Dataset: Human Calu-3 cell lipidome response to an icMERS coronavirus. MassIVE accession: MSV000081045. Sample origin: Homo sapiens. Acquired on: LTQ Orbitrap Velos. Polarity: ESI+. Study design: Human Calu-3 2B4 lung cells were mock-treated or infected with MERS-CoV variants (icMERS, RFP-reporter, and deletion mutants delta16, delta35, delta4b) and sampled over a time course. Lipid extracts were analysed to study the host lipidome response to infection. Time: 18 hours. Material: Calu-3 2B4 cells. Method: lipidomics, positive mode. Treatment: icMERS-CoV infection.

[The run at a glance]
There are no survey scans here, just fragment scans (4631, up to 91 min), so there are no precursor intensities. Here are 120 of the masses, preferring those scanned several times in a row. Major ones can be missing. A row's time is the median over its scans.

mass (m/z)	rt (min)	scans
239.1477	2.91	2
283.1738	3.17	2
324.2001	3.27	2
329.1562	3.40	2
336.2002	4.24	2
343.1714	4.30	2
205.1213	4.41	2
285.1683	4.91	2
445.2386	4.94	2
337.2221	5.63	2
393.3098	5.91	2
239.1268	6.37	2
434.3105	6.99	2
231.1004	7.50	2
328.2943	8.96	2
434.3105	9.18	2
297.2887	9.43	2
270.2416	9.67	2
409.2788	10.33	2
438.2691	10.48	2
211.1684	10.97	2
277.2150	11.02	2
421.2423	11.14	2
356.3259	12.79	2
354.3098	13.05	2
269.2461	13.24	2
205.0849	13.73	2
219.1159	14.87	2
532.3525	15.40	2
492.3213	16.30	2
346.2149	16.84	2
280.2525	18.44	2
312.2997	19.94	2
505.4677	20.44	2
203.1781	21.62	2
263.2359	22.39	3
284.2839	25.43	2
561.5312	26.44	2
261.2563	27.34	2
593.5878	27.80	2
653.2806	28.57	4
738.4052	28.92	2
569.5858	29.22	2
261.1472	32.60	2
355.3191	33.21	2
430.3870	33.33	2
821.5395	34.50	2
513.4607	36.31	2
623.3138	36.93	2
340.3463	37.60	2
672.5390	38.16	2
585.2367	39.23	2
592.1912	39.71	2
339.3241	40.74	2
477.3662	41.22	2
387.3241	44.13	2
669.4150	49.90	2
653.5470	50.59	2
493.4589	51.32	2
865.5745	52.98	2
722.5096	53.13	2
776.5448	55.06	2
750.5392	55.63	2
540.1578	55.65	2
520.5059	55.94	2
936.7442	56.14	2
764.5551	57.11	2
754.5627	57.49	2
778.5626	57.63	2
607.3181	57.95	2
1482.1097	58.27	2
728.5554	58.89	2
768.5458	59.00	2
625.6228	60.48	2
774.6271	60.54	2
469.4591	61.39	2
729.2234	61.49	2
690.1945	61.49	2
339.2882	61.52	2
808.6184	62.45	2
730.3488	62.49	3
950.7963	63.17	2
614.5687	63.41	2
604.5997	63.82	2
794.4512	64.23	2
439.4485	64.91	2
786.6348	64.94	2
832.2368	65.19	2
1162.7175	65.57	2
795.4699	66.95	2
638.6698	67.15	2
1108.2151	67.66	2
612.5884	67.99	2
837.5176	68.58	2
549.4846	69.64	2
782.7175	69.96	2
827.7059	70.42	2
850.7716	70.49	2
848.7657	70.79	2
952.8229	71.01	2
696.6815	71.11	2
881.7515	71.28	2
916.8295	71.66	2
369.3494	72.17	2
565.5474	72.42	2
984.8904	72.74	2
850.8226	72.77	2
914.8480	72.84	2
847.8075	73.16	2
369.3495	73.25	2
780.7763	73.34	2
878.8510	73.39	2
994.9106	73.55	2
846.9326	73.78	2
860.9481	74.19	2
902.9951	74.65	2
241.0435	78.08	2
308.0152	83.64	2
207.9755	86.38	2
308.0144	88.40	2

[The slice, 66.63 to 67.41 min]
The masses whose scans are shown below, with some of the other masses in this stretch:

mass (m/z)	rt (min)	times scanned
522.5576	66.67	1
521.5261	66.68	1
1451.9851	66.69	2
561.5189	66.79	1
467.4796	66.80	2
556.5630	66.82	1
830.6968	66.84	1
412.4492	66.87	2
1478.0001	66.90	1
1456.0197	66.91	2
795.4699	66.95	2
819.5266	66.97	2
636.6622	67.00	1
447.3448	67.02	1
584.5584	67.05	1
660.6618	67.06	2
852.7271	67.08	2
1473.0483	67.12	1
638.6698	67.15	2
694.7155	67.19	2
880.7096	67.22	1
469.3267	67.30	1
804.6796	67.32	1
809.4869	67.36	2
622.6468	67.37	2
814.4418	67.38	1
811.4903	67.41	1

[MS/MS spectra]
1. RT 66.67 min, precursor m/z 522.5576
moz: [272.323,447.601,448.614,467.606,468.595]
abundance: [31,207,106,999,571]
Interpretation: Likely inorganic or metal-containing ion. This scan alone may not settle the call. Estimated probability 0.56.

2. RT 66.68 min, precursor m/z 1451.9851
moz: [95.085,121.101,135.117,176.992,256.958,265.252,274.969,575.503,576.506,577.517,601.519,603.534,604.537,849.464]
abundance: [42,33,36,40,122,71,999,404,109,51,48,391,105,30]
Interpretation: Ion C79H146NaO17P2+, likely [M+Na]+ of C79H146O17P2; structure open. Estimated probability 0.78.
Fragment ions:
- 95.085 = C7H11+
- 256.958 = C3H8NaO8P2+
- 265.252 = C18H33O+
- 274.969 = C3H10NaO9P2+

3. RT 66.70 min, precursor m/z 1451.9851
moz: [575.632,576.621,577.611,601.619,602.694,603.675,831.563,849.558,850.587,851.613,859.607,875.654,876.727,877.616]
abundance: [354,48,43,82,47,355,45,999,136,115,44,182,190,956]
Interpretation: Best ion formula, uncertain: C79H146NaO17P2+. This scan alone may not settle the call. Much of the strong signal is not assigned to this ion.

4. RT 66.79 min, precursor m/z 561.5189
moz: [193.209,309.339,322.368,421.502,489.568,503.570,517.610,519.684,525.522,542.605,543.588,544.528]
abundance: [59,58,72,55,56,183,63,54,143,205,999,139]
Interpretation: Likely inorganic or metal-containing ion. Estimated probability 0.65.

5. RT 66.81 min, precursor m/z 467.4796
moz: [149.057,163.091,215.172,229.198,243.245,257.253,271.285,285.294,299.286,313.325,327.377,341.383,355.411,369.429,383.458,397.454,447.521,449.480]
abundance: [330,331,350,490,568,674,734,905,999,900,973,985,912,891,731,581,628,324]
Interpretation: Best ion formula, uncertain: C31H63O2+. This scan alone may not settle the call. Much of the strong signal is not assigned to this ion.

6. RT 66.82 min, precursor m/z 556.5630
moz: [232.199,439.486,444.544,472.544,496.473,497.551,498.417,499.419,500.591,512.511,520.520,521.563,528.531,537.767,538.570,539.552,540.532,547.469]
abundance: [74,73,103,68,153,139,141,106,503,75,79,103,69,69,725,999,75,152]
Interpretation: Best ion formula, uncertain: C35H74NO3+.

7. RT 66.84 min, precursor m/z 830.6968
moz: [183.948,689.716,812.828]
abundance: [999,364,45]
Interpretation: Best ion formula, uncertain: C48H97NO7P+. This scan alone may not settle the call. Much of the strong signal is not assigned to this ion.

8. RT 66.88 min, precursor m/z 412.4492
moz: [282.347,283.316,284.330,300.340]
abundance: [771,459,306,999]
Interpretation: Composition C27H58NO+; not identified further. This scan alone may not settle the call.

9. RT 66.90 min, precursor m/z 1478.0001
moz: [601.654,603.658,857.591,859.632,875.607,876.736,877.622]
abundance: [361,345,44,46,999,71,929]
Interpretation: Best ion formula, uncertain: C81H148NaO17P2+. This scan alone may not settle the call. Much of the strong signal is not assigned to this ion.

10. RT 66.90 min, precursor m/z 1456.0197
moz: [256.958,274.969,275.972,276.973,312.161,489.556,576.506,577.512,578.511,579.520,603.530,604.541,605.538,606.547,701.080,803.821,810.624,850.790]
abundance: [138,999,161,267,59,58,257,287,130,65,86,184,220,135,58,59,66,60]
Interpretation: Best ion formula, uncertain: C81H149O17P2+. This ion alone may not settle the call.

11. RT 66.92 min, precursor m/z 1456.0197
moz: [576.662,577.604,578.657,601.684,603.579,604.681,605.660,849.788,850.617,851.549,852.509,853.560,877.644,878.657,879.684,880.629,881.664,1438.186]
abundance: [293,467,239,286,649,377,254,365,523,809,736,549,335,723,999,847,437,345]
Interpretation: Best ion formula, uncertain: C81H149O17P2+. This ion alone may not settle the call. Much of the strong signal is not assigned to this ion.

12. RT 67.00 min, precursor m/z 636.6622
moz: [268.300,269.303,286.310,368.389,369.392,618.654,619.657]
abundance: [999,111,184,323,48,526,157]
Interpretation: [M+H]+ of C42H85NO2; a weak lead is N-[(2S,3R)-3-hydroxyoctadecan-2-yl]tetracosanamide, CCCCCCCCCCCCCCCCCCCCCCCC(=O)NC(C)C(O)CCCCCCCCCCCCCCC or something close to it. Estimated probability 0.52.
Fragment ions:
- 268.300 = C18H38N+
- 286.310 = C18H40NO+
- 368.389 = C24H50NO+
- 618.654 = C42H84NO+ (loss of H2O)

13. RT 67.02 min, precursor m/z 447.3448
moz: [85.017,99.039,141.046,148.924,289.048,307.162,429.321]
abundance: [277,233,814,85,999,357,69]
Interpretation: Best ion formula, uncertain: C28H47O4+. This scan alone may not settle the call. Much of the strong signal is not assigned to this ion.

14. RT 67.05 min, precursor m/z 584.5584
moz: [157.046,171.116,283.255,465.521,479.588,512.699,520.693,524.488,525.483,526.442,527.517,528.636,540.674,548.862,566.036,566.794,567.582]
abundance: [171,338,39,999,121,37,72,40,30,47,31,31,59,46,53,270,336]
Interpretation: Best ion formula, uncertain: C36H74NO4+.

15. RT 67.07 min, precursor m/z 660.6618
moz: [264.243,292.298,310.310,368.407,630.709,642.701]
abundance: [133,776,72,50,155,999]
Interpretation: Best ion formula, uncertain: C44H86NO2+.

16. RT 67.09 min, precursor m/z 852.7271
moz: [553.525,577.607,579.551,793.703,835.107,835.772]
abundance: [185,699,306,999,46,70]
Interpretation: Best ion formula, uncertain: C51H98NO8+. This scan alone may not settle the call. Much of the strong signal is not assigned to this ion.

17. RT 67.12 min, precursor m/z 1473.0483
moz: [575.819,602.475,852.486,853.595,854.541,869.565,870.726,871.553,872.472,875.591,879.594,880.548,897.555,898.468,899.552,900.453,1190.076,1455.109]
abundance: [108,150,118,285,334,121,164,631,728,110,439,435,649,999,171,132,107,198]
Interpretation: Best ion formula, uncertain: C81H152NO17P2+. This scan alone may not settle the call. Much of the strong signal is not assigned to this ion.

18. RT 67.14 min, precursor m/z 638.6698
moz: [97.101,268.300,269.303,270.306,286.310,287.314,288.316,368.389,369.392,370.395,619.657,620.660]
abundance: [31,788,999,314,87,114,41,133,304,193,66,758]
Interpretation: Best ion formula, uncertain: C42H86NO2+. The selected precursor is its M+2 isotope peak.

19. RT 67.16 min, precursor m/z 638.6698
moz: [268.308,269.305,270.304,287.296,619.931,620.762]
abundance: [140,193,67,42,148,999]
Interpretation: Best ion formula, uncertain: C42H86NO2+. The selected precursor is its M+2 isotope peak.

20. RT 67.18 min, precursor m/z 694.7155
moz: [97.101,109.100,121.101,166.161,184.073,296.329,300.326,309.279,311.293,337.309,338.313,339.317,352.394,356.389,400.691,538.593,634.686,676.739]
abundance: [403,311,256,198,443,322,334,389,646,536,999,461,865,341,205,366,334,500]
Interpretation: Small ions: 121.101 C9H13+, 97.101 C7H13+. Formula: undetermined. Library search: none.

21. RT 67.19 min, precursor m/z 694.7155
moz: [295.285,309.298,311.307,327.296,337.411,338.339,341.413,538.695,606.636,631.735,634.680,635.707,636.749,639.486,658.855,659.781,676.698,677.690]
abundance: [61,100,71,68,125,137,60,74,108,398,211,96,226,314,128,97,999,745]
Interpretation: Likely inorganic or metal-containing ion. Estimated probability 0.65.

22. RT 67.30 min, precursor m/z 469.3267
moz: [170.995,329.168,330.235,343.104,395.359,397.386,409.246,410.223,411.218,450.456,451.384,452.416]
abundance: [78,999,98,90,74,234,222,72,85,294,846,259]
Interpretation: Composition C28H46NaO4+; not identified further. This scan alone may not settle the call.

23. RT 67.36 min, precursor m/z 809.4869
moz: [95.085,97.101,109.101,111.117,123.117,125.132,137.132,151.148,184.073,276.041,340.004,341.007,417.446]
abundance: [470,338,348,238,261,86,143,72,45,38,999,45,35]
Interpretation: Small ions: 151.148 C11H19+, 137.132 C10H17+, 125.132 C9H17+, 123.117 C9H15+, 111.117 C8H15+, 109.101 C8H13+, 97.101 C7H13+, 95.085 C7H11+. Formula: undetermined. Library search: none.

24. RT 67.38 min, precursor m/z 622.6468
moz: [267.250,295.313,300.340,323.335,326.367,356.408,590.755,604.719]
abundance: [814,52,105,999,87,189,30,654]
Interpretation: Best ion formula, uncertain: C41H84NO2+. This scan alone may not settle the call. Much of the strong signal is not assigned to this ion.

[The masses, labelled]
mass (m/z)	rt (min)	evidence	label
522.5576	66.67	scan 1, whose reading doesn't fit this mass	unknown
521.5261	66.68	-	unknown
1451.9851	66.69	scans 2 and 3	probably C79H146O17P2 [M+Na]+
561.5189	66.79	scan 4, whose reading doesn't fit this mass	unknown
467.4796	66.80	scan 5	tentatively C31H63O2+ (the spectrum may be mixed)
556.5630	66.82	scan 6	tentatively C35H74NO3+
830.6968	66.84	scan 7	tentatively C48H97NO7P+ (the spectrum may be mixed)
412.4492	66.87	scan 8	probably C27H58NO+
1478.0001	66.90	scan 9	tentatively C81H148NaO17P2+ (the spectrum may be mixed)
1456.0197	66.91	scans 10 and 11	tentatively C81H149O17P2+
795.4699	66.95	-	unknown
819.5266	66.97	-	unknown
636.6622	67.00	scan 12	tentatively N-[(2S,3R)-3-hydroxyoctadecan-2-yl]tetracosanamide or an isomer, C42H85NO2 [M+H]+
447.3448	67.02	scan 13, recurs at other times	tentatively C28H47O4+ (the spectrum may be mixed) (perhaps background, or a peak's tail)
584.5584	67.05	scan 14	tentatively C36H74NO4+
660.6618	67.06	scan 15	tentatively C44H86NO2+
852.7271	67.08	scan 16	tentatively C51H98NO8+ (the spectrum may be mixed)
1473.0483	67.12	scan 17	tentatively C81H152NO17P2+ (the spectrum may be mixed)
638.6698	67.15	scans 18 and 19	perhaps an isotope peak of C42H86NO2+
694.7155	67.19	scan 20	unknown
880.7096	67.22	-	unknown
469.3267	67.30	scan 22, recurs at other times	probably C28H46NaO4+ (perhaps background, or a peak's tail)
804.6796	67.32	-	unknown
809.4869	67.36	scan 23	unknown
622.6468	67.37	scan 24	tentatively C41H84NO2+ (the spectrum may be mixed)
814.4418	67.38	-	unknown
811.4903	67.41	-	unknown